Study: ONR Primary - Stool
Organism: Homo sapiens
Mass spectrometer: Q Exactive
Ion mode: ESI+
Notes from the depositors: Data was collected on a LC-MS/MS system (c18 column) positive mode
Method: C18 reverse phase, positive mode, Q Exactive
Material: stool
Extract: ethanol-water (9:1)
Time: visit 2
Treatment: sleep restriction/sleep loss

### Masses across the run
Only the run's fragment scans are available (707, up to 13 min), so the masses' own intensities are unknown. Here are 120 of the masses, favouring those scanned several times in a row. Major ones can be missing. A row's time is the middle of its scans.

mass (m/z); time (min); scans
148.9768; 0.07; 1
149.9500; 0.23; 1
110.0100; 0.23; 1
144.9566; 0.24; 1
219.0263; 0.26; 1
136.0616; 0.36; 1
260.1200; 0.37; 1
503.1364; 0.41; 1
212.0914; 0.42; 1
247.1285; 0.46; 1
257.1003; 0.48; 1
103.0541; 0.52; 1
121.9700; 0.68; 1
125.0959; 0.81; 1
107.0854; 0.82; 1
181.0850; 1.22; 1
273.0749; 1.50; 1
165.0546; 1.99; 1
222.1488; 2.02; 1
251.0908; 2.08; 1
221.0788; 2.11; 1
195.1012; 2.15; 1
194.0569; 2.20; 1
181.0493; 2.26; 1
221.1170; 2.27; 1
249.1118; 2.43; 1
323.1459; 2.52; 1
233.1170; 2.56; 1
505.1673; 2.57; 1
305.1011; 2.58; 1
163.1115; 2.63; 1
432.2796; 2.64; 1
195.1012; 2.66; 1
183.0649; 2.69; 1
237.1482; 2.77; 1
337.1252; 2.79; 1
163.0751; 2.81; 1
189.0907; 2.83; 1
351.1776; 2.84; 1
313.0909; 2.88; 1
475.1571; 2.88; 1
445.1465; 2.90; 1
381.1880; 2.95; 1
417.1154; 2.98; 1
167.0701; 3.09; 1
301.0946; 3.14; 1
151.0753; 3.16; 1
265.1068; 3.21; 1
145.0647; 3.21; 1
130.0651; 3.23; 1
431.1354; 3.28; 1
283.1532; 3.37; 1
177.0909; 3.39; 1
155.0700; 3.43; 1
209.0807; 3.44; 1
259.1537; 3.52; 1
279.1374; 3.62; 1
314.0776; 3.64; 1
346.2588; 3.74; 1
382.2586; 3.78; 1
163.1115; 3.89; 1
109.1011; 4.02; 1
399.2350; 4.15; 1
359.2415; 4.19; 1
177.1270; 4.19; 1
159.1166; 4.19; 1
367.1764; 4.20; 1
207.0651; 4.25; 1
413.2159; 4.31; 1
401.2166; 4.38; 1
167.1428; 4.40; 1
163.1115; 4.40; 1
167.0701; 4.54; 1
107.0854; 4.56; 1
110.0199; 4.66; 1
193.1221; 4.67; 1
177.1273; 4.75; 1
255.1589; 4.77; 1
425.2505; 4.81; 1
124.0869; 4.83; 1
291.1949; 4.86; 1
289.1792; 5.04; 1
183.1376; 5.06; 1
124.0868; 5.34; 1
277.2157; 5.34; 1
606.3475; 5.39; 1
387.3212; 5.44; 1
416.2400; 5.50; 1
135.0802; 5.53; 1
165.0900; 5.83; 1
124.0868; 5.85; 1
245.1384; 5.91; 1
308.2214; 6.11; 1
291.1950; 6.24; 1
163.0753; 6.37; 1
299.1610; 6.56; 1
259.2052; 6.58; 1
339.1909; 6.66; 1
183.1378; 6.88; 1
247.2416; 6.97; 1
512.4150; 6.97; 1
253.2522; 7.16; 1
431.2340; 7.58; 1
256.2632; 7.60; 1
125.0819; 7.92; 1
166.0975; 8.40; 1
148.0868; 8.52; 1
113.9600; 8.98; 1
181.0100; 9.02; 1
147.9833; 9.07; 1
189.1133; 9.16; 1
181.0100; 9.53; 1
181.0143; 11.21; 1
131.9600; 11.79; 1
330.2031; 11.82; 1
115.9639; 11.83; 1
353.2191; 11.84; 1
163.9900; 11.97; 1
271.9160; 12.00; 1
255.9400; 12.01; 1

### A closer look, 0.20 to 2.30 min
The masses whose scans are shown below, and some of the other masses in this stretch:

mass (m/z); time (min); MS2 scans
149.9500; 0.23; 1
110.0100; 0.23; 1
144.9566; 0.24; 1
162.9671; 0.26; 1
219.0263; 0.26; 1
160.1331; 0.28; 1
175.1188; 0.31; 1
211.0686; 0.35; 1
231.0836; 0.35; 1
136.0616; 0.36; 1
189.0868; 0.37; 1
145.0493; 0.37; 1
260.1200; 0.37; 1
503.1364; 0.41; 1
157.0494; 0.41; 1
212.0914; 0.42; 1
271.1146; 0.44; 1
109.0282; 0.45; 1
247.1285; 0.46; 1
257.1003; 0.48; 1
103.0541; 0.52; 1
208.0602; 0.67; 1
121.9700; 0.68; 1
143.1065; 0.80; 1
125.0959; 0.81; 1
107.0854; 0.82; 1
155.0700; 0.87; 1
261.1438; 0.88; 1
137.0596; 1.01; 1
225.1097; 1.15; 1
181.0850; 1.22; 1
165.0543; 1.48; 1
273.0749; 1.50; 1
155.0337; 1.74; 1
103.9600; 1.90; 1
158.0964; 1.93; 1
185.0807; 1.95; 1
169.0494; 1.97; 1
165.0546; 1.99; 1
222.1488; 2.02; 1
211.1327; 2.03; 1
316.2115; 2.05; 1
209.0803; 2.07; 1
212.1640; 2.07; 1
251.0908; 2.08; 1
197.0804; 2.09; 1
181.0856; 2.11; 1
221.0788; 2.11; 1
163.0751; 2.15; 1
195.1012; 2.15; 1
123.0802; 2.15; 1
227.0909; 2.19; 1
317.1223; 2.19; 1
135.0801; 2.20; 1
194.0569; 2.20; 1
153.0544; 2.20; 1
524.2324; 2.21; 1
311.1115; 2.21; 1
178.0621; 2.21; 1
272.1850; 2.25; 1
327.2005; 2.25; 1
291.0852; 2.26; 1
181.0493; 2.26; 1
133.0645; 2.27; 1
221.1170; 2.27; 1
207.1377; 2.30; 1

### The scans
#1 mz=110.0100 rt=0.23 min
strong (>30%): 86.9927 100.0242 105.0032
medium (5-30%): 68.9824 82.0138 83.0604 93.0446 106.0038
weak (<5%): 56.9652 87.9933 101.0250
No annotation.

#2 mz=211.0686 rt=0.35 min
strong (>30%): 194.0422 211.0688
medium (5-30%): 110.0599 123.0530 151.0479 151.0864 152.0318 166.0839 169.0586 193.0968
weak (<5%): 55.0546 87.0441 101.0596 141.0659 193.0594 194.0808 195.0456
C7H12N2O4, seen as [M+Na]+; assigned to Aceglutamide, CC(=O)NC(CCC(N)=O)C(=O)O. Confidence 0.92. Likely class: Carboxylic acids and derivatives.
Structure candidates for C7H12N2O4 [M+Na]+, most likely first: 92% Aceglutamide, CC(=O)NC(CCC(N)=O)C(=O)O; 8% something else
Peaks: m/z 55.0546 C4H7+ (C3H5N2NaO4 lost); m/z 87.0441 C4H7O2+ (C3H5N2NaO2 lost); m/z 101.0596 C5H9O2+ (C2H3N2NaO2 lost); m/z 110.0599 C6H8NO+ (CH4NNaO3 lost); m/z 123.0530 C4H8N2NaO+ (C3H4O3 lost); m/z 141.0659 C6H9N2O2+ (CH3NaO2 lost); m/z 151.0479 C5H8N2NaO2+ (C2H4O2 lost); m/z 152.0318 C5H7NNaO3+ (C2H5NO lost); m/z 169.0586 C5H10N2NaO3+ (C2H2O lost); m/z 194.0422 C7H9NNaO4+ (NH3 lost); m/z 211.0688 C7H12N2NaO4+ (precursor)

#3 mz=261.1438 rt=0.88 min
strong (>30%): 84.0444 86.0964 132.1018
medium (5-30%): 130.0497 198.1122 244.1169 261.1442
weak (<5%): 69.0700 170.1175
C11H20N2O5, seen as [M+H]+. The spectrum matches gamma-Glutamylleucine, CC(C)CC(NC(=O)CCC(N)C(=O)O)C(=O)O (MSI level 2). Regioisomers cannot be ruled out by MS2.
Peaks: m/z 84.0444 C4H6NO+ (C7H15NO4 lost); m/z 86.0964 C5H12N+ (C6H9NO5 lost); m/z 130.0497 C5H8NO3+ (C6H13NO2 lost); m/z 132.1018 C6H14NO2+ (C5H7NO3 lost); m/z 170.1175 C9H16NO2+ (C2H5NO3 lost); m/z 198.1122 C10H16NO3+ (CH5NO2 lost); m/z 244.1169 C11H18NO5+ (NH3 lost); m/z 261.1442 C11H21N2O5+ (precursor)

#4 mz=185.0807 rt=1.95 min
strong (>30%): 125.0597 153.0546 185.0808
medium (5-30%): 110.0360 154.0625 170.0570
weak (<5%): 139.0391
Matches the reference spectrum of 3,4,5-Trimethoxyphenol. Formula C9H12O4, ion [M+H]+, structure COc1cc(O)cc(OC)c1OC.
Peaks: m/z 125.0597 C7H9O2+ (C2H4O2 lost); m/z 139.0391 C7H7O3+ (C2H6O lost); m/z 153.0546 C8H9O3+ (CH4O lost); m/z 154.0625 C8H10O3+•; m/z 185.0808 C9H13O4+ (precursor)

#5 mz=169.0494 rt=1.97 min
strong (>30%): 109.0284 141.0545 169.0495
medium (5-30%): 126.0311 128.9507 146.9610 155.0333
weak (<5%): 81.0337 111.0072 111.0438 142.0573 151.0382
C8H9O4+; most likely C8H8O4 as [M+H]+. No structure assigned. Confidence 0.82.
Peaks: m/z 81.0337 C5H5O+ (C3H4O3 lost); m/z 109.0284 C6H5O2+ (C2H4O2 lost); m/z 111.0438 C6H7O2+ (C2H2O2 lost); m/z 126.0311 C6H6O3+•; m/z 141.0545 C7H9O3+ (CO lost); m/z 155.0333 C7H7O4+ (CH2 lost); m/z 169.0495 C8H9O4+ (precursor)

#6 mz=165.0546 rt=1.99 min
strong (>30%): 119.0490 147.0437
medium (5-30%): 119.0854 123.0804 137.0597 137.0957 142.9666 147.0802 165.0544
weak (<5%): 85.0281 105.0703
Ion formula C9H9O3+; adduct and structure open. Confidence 1.00.
Peaks: m/z 85.0281 C4H5O2+ (C5H4O lost); m/z 119.0490 C8H7O+ (CH2O2 lost); m/z 137.0597 C8H9O2+ (CO lost); m/z 147.0437 C9H7O2+ (H2O lost); m/z 165.0544 C9H9O3+ (precursor)

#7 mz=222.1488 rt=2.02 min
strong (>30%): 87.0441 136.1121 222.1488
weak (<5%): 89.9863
Ion formula C13H20NO2+; adduct and structure open. Confidence 0.96.
Peaks: m/z 87.0441 C4H7O2+ (C9H13N lost); m/z 136.1121 C9H14N+ (C4H6O2 lost); m/z 222.1488 C13H20NO2+ (precursor)

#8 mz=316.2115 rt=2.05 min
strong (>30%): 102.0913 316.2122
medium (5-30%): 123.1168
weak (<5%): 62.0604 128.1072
C16H30NO5+; most likely C16H29NO5 as [M+H]+. No structure assigned. Confidence 0.90.
Structure candidates for C16H29NO5 [M+H]+, most likely first: 11% COC(=O)CCC(=O)OCCN1C(C)(C)CC(O)CC1(C)C; 3% CC1(C)CC(OC(=O)CCCC(=O)O)CC(C)(C)N1CCO (in silico); 3% COC(=O)CCC(=O)OC1CC(C)(C)N(CCO)C(C)(C)C1 (in silico); 83% something else
Peaks: m/z 102.0913 C5H12NO+; m/z 123.1168 C9H15+ (C7H15NO5 lost); m/z 316.2122 C16H30NO5+ (precursor)

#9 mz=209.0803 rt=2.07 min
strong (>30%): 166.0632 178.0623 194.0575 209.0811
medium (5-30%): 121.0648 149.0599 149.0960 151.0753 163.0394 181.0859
Ion formula C11H13O4+; adduct and structure open. Confidence 0.99.
Peaks: m/z 121.0648 C8H9O+ (C3H4O3 lost); m/z 149.0599 C9H9O2+ (C2H4O2 lost); m/z 151.0753 C9H11O2+ (C2H2O2 lost); m/z 163.0394 C9H7O3+ (C2H6O lost); m/z 166.0632 C9H10O3+•; m/z 178.0623 C10H10O3+•; m/z 181.0859 C10H13O3+ (CO lost); m/z 194.0575 C10H10O4+•; m/z 209.0811 C11H13O4+ (precursor)

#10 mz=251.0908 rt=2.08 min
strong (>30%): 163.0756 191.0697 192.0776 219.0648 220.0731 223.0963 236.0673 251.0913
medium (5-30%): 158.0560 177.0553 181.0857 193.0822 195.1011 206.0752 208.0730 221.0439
Ion formula C13H15O5+; adduct and structure open. Confidence 1.00.
Peaks: m/z 163.0756 C10H11O2+ (C3H4O3 lost); m/z 177.0553 C10H9O3+ (C3H6O2 lost); m/z 181.0857 C10H13O3+ (C3H2O2 lost); m/z 191.0697 C11H11O3+ (C2H4O2 lost); m/z 192.0776 C11H12O3+•; m/z 195.1011 C11H15O3+ (C2O2 lost); m/z 208.0730 C11H12O4+•; m/z 219.0648 C12H11O4+ (CH4O lost); m/z 220.0731 C12H12O4+•; m/z 221.0439 C11H9O5+ (C2H6 lost); m/z 223.0963 C12H15O4+ (CO lost); m/z 236.0673 C12H12O5+•; m/z 251.0913 C13H15O5+ (precursor)

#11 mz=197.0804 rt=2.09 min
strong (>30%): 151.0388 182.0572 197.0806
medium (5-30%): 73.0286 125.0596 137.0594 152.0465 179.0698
Ion formula C10H13O4+; adduct and structure open. Confidence 1.00.
Peaks: m/z 73.0286 C3H5O2+ (C7H8O2 lost); m/z 125.0596 C7H9O2+ (C3H4O2 lost); m/z 137.0594 C8H9O2+ (C2H4O2 lost); m/z 151.0388 C8H7O3+ (C2H6O lost); m/z 152.0465 C8H8O3+•; m/z 179.0698 C10H11O3+ (H2O lost); m/z 182.0572 C9H10O4+•; m/z 197.0806 C10H13O4+ (precursor)

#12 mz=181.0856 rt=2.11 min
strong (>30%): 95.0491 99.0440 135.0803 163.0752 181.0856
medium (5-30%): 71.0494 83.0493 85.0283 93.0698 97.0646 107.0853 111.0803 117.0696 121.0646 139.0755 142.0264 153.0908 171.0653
Ion formula C10H13O3+; adduct and structure open. Confidence 1.00.
Peaks: m/z 71.0494 C4H7O+ (C6H6O2 lost); m/z 83.0493 C5H7O+ (C5H6O2 lost); m/z 85.0283 C4H5O2+ (C6H8O lost); m/z 93.0698 C7H9+ (C3H4O3 lost); m/z 95.0491 C6H7O+ (C4H6O2 lost); m/z 97.0646 C6H9O+ (C4H4O2 lost); m/z 99.0440 C5H7O2+ (C5H6O lost); m/z 107.0853 C8H11+ (C2H2O3 lost); m/z 111.0803 C7H11O+ (C3H2O2 lost); m/z 117.0696 C9H9+ (CH2O2 + H2O lost); m/z 121.0646 C8H9O+ (C2H4O2 lost); m/z 135.0803 C9H11O+ (CH2O2 lost); m/z 139.0755 C8H11O2+ (C2H2O lost); m/z 153.0908 C9H13O2+ (CO lost); m/z 163.0752 C10H11O2+ (H2O lost); m/z 181.0856 C10H13O3+ (precursor)

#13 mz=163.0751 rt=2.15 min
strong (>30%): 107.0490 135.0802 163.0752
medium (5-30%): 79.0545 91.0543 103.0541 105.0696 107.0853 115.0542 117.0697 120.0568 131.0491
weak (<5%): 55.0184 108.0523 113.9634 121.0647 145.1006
Ion formula C10H11O2+; adduct and structure open. May be an in-source fragment. Confidence 1.00.
Peaks: m/z 79.0545 C6H7+ (C4H4O2 lost); m/z 91.0543 C7H7+ (C3H4O2 lost); m/z 103.0541 C8H7+ (C2H4O2 lost); m/z 105.0696 C8H9+ (C2H2O2 lost); m/z 107.0490 C7H7O+ (C3H4O lost); m/z 107.0853 C8H11+ (C2O2 lost); m/z 115.0542 C9H7+ (CH4O2 lost); m/z 117.0697 C9H9+ (CH2O2 lost); m/z 121.0647 C8H9O+ (C2H2O lost); m/z 131.0491 C9H7O+ (CH4O lost); m/z 135.0802 C9H11O+ (CO lost); m/z 163.0752 C10H11O2+ (precursor)

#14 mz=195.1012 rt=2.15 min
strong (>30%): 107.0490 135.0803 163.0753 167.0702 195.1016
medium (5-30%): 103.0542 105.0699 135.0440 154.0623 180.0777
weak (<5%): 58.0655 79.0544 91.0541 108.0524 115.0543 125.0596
C11H15O3+; most likely C11H14O3 as [M+H]+. No structure assigned. Confidence 0.72.
Structure candidates for C11H14O3 [M+H]+, most likely first: 46% 2,6-Dimethoxy-4-(1-propenyl)phenol, CC=Cc1cc(OC)c(O)c(OC)c1; 7% COc1cc2c(c(OC)c1O)CCC2; 3% 2,4-dimethoxy-6-[(E)-prop-1-enyl]phenol, CC=Cc1cc(OC)cc(OC)c1O; 44% something else
Peaks: m/z 79.0544 C6H7+ (C5H8O3 lost); m/z 103.0542 C8H7+ (C3H8O3 lost); m/z 105.0699 C8H9+ (C3H6O3 lost); m/z 107.0490 C7H7O+ (C4H8O2 lost); m/z 115.0543 C9H7+; m/z 135.0440 C8H7O2+ (C3H8O lost); m/z 135.0803 C9H11O+ (C2H4O2 lost); m/z 163.0753 C10H11O2+ (CH4O lost); m/z 167.0702 C9H11O3+ (C2H4 lost); m/z 180.0777 C10H12O3+•; m/z 195.1016 C11H15O3+ (precursor)

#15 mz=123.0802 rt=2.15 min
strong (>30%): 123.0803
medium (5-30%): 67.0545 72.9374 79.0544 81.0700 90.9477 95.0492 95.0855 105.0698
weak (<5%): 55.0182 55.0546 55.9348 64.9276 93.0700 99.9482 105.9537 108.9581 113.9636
Ion formula C8H11O+; adduct and structure open. May be an in-source fragment. Confidence 0.98.
Peaks: m/z 55.0182 C3H3O+ (C5H8 lost); m/z 55.0546 C4H7+ (C4H4O lost); m/z 67.0545 C5H7+ (C3H4O lost); m/z 79.0544 C6H7+ (C2H4O lost); m/z 81.0700 C6H9+ (C2H2O lost); m/z 93.0700 C7H9+ (CH2O lost); m/z 95.0492 C6H7O+ (C2H4 lost); m/z 95.0855 C7H11+ (CO lost); m/z 105.0698 C8H9+ (H2O lost); m/z 123.0803 C8H11O+ (precursor)

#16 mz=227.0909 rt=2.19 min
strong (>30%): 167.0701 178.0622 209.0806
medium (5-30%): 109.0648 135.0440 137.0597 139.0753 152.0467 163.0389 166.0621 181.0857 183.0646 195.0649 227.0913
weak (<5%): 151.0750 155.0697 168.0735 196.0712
Ion formula C11H15O5+; adduct and structure open. Confidence 1.00.
Peaks: m/z 109.0648 C7H9O+ (C4H6O4 lost); m/z 135.0440 C8H7O2+ (C3H8O3 lost); m/z 137.0597 C8H9O2+ (C3H6O3 lost); m/z 139.0753 C8H11O2+ (C3H4O3 lost); m/z 151.0750 C9H11O2+ (C2H4O3 lost); m/z 163.0389 C9H7O3+; m/z 166.0621 C9H10O3+•; m/z 167.0701 C9H11O3+ (C2H4O2 lost); m/z 178.0622 C10H10O3+•; m/z 181.0857 C10H13O3+ (CH2O2 lost); m/z 183.0646 C9H11O4+ (C2H4O lost); m/z 195.0649 C10H11O4+ (CH4O lost); m/z 209.0806 C11H13O4+ (H2O lost); m/z 227.0913 C11H15O5+ (precursor)

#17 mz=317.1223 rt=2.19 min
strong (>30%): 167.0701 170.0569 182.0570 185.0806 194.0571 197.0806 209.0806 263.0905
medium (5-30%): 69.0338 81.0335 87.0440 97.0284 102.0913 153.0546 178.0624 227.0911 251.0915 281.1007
C14H21O8+; most likely C14H20O8 as [M+H]+. No structure assigned. Confidence 0.97.
Peaks: m/z 69.0338 C4H5O+; m/z 81.0335 C5H5O+; m/z 87.0440 C4H7O2+; m/z 97.0284 C5H5O2+; m/z 153.0546 C8H9O3+ (C6H12O5 lost); m/z 167.0701 C9H11O3+ (C5H10O5 lost); m/z 170.0569 C8H10O4+•; m/z 178.0624 C10H10O3+•; m/z 182.0570 C9H10O4+•; m/z 185.0806 C9H13O4+ (C5H8O4 lost); m/z 194.0571 C10H10O4+•; m/z 197.0806 C10H13O4+ (C4H8O4 lost); m/z 209.0806 C11H13O4+ (C3H8O4 lost); m/z 227.0911 C11H15O5+ (C3H6O3 lost); m/z 251.0915 C13H15O5+; m/z 263.0905 C14H15O5+ (3 H2O lost)

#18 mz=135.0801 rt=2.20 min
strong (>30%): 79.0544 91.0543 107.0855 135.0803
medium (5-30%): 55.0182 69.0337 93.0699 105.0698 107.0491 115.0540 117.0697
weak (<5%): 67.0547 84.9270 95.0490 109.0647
Ion formula C9H11O+; adduct and structure open. Confidence 1.00.
Peaks: m/z 55.0182 C3H3O+ (C6H8 lost); m/z 67.0547 C5H7+ (C4H4O lost); m/z 69.0337 C4H5O+ (C5H6 lost); m/z 79.0544 C6H7+ (C3H4O lost); m/z 91.0543 C7H7+ (C2H4O lost); m/z 93.0699 C7H9+ (C2H2O lost); m/z 95.0490 C6H7O+ (C3H4 lost); m/z 105.0698 C8H9+ (CH2O lost); m/z 107.0491 C7H7O+ (C2H4 lost); m/z 107.0855 C8H11+ (CO lost); m/z 109.0647 C7H9O+ (C2H2 lost); m/z 117.0697 C9H9+ (H2O lost); m/z 135.0803 C9H11O+ (precursor)

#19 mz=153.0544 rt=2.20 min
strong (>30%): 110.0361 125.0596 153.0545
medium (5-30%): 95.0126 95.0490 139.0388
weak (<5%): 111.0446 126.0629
Ion formula C8H9O3+; adduct and structure open. Confidence 1.00.
Peaks: m/z 95.0126 C5H3O2+ (C3H6O lost); m/z 95.0490 C6H7O+ (C2H2O2 lost); m/z 110.0361 C6H6O2+•; m/z 111.0446 C6H7O2+ (C2H2O lost); m/z 125.0596 C7H9O2+ (CO lost); m/z 139.0388 C7H7O3+ (CH2 lost); m/z 153.0545 C8H9O3+ (precursor)

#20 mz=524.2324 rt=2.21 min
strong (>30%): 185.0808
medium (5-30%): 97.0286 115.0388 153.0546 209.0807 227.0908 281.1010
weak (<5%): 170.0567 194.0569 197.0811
C22H38NO13+; most likely C22H34O13 as [M+NH4]+. No structure assigned. Confidence 0.99.
Peaks: m/z 97.0286 C5H5O2+; m/z 115.0388 C5H7O3+; m/z 153.0546 C8H9O3+; m/z 185.0808 C9H13O4+; m/z 197.0811 C10H13O4+; m/z 209.0807 C11H13O4+; m/z 227.0908 C11H15O5+; m/z 281.1010 C14H17O6+

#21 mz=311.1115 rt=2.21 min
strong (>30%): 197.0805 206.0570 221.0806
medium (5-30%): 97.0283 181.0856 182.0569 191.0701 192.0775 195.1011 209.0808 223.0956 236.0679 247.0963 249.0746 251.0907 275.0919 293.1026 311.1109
Ion formula C15H19O7+; adduct and structure open. Confidence 0.99.
Peaks: m/z 97.0283 C5H5O2+; m/z 181.0856 C10H13O3+ (C5H6O4 lost); m/z 182.0569 C9H10O4+•; m/z 191.0701 C11H11O3+ (C4H8O4 lost); m/z 192.0775 C11H12O3+•; m/z 195.1011 C11H15O3+ (C4H4O4 lost); m/z 197.0805 C10H13O4+ (C5H6O3 lost); m/z 206.0570 C11H10O4+•; m/z 209.0808 C11H13O4+ (C4H6O3 lost); m/z 221.0806 C12H13O4+ (C3H6O3 lost); m/z 223.0956 C12H15O4+ (C3H4O3 lost); m/z 236.0679 C12H12O5+•; m/z 247.0963 C14H15O4+ (CH2O2 + H2O lost); m/z 249.0746 C13H13O5+ (C2H6O2 lost); m/z 251.0907 C13H15O5+ (C2H4O2 lost); m/z 275.0919 C15H15O5+ (2 H2O lost); m/z 293.1026 C15H17O6+ (H2O lost); m/z 311.1109 C15H19O7+ (precursor)

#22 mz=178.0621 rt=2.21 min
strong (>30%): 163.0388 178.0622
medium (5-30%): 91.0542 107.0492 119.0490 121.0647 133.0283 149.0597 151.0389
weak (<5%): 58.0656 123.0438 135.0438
Formula only (level 4): ion C10H10O3+; adduct uncertain.
Peaks: m/z 91.0542 C7H7+ (C3H3O3 lost); m/z 107.0492 C7H7O+ (C3H3O2 lost); m/z 119.0490 C8H7O+ (C2H3O2 lost); m/z 121.0647 C8H9O+ (C2HO2 lost); m/z 123.0438 C7H7O2+ (C3H3O lost); m/z 133.0283 C8H5O2+ (C2H5O lost); m/z 135.0438 C8H7O2+ (C2H3O lost); m/z 149.0597 C9H9O2+ (CHO lost); m/z 151.0389 C8H7O3+ (C2H3 lost); m/z 163.0388 C9H7O3+ (CH3 lost); m/z 178.0622 C10H10O3+ (precursor)

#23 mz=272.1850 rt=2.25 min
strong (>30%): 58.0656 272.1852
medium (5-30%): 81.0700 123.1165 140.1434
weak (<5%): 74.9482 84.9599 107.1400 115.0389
C14H26NO4+; most likely C14H25NO4 as [M+H]+. No structure assigned. Confidence 0.97.
Structure candidates for C14H25NO4 [M+H]+, most likely first: 25% COC(=O)CCC(=O)OC1CC(C)(C)NC(C)(C)C1; 23% CC1(C)CC(OC(=O)CCCC(=O)O)CC(C)(C)N1; 4% CC(CC(=O)OC1CC(C)(C)NC(C)(C)C1)C(=O)O; 48% something else
Peaks: m/z 58.0656 C3H8N+; m/z 81.0700 C6H9+ (C8H17NO4 lost); m/z 123.1165 C9H15+ (C5H11NO4 lost); m/z 140.1434 C9H18N+ (C5H8O4 lost); m/z 272.1852 C14H26NO4+ (precursor)

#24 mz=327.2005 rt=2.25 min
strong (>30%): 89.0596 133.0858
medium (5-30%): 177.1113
C14H30O8, seen as [M+H]+; assigned to heptaethylene glycol, OCCOCCOCCOCCOCCOCCOCCO. Confidence 0.97. Likely class: Organooxygen compounds.
Structure candidates for C14H30O8 [M+H]+, most likely first: 97% heptaethylene glycol, OCCOCCOCCOCCOCCOCCOCCO; 3% something else
Peaks: m/z 89.0596 C4H9O2+ from *CCOCCO; m/z 133.0858 C6H13O3+ from *CCOCCOCCO; m/z 177.1113 C8H17O4+ from *CCOCCOCCOCCO

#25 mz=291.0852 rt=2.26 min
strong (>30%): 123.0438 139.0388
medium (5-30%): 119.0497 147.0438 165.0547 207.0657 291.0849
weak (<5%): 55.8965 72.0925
[M+H]+ of epicatechin (C15H14O6); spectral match. Oc1cc(O)c2c(c1)OC(c1ccc(O)c(O)c1)C(O)C2 The isomer 3`,4,4`,5,7-Pentahydroxyflavan (Oc1cc(O)c2c(c1)OC(c1ccc(O)c(O)c1)CC2O) fits about as well.
Peaks: m/z 123.0438 C7H7O2+ (C8H8O4 lost); m/z 139.0388 C7H7O3+ (C8H8O3 lost); m/z 147.0438 C9H7O2+ (C6H8O4 lost); m/z 165.0547 C9H9O3+ (C6H6O3 lost); m/z 207.0657 C11H11O4+ (C4H4O2 lost); m/z 291.0849 C15H15O6+ (precursor)

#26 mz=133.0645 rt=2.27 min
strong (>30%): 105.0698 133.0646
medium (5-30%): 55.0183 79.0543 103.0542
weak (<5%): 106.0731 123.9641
Ion formula C9H9O+; adduct and structure open. May be an in-source fragment. Confidence 1.00.
Peaks: m/z 55.0183 C3H3O+ (C6H6 lost); m/z 79.0543 C6H7+ (C3H2O lost); m/z 103.0542 C8H7+ (CH2O lost); m/z 105.0698 C8H9+ (CO lost); m/z 133.0646 C9H9O+ (precursor)

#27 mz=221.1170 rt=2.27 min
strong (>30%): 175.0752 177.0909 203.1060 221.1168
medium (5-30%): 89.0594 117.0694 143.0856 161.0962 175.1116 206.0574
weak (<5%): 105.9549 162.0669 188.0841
Ion formula C13H17O3+; adduct and structure open. Confidence 1.00.
Peaks: m/z 117.0694 C9H9+ (C4H8O3 lost); m/z 143.0856 C11H11+ (C2H6O3 lost); m/z 161.0962 C11H13O+ (C2H4O2 lost); m/z 175.0752 C11H11O2+ (C2H6O lost); m/z 175.1116 C12H15O+ (CH2O2 lost); m/z 177.0909 C11H13O2+ (C2H4O lost); m/z 203.1060 C13H15O2+ (H2O lost); m/z 221.1168 C13H17O3+ (precursor)

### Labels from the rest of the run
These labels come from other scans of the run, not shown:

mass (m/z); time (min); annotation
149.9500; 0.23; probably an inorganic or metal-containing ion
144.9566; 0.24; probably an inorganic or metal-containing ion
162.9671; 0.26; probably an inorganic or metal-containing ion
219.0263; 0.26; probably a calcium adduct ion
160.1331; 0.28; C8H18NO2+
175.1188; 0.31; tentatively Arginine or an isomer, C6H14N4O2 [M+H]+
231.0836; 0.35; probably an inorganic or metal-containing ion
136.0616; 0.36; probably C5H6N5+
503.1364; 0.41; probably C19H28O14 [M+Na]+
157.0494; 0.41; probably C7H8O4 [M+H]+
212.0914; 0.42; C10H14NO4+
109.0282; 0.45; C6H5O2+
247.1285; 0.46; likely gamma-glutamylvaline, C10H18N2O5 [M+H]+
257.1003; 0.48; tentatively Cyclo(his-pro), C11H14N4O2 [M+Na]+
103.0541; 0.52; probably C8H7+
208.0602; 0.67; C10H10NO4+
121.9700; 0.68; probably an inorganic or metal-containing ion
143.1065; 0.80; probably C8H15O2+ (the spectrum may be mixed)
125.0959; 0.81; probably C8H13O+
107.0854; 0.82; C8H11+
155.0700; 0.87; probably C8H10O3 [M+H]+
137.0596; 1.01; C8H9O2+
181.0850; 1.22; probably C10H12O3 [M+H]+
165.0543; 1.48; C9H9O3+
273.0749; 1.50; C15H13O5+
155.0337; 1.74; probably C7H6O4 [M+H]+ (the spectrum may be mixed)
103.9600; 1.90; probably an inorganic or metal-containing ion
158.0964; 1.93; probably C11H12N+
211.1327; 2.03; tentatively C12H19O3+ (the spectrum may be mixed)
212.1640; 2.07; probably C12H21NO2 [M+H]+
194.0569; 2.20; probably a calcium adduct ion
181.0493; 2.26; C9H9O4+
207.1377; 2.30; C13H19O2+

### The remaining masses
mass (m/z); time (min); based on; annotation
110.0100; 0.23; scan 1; unknown
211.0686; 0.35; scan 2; Aceglutamide, C7H12N2O4 [M+Na]+
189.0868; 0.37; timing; probably [M+H]+ of the molecule that gives 211.0686 (Aceglutamide)
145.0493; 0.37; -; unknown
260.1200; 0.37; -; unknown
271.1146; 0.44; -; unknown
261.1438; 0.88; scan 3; putatively gamma-Glutamylleucine or an isomer, C11H20N2O5 [M+H]+
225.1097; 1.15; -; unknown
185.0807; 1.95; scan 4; putatively 3,4,5-Trimethoxyphenol, C9H12O4 [M+H]+
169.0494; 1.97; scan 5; probably C8H8O4 [M+H]+
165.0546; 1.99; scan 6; C9H9O3+
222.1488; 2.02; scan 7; C13H20NO2+
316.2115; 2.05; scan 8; probably C16H29NO5 [M+H]+
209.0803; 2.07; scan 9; C11H13O4+
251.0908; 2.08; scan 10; C13H15O5+
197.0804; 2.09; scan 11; C10H13O4+
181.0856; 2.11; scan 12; C10H13O3+
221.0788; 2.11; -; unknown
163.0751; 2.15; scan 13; C10H11O2+
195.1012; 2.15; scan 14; probably C11H14O3 [M+H]+
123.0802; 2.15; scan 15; C8H11O+
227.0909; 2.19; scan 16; C11H15O5+
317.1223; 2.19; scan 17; probably C14H20O8 [M+H]+
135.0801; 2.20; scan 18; C9H11O+
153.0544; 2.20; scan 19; C8H9O3+
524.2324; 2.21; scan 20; probably C22H34O13 [M+NH4]+
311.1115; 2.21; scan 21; C15H19O7+
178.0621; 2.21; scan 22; C10H10O3+
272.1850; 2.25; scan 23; probably C14H25NO4 [M+H]+
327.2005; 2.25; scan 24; heptaethylene glycol, C14H30O8 [M+H]+, usually a lab contaminant
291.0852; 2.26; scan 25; putatively epicatechin or an isomer, C15H14O6 [M+H]+
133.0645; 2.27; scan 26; C9H9O+
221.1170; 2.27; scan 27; C13H17O3+

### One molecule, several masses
- At 0.35 min, 2 masses probably come from one molecule, Aceglutamide (C7H12N2O4): 211.0686 [M+Na]+ and 189.0868 [M+H]+.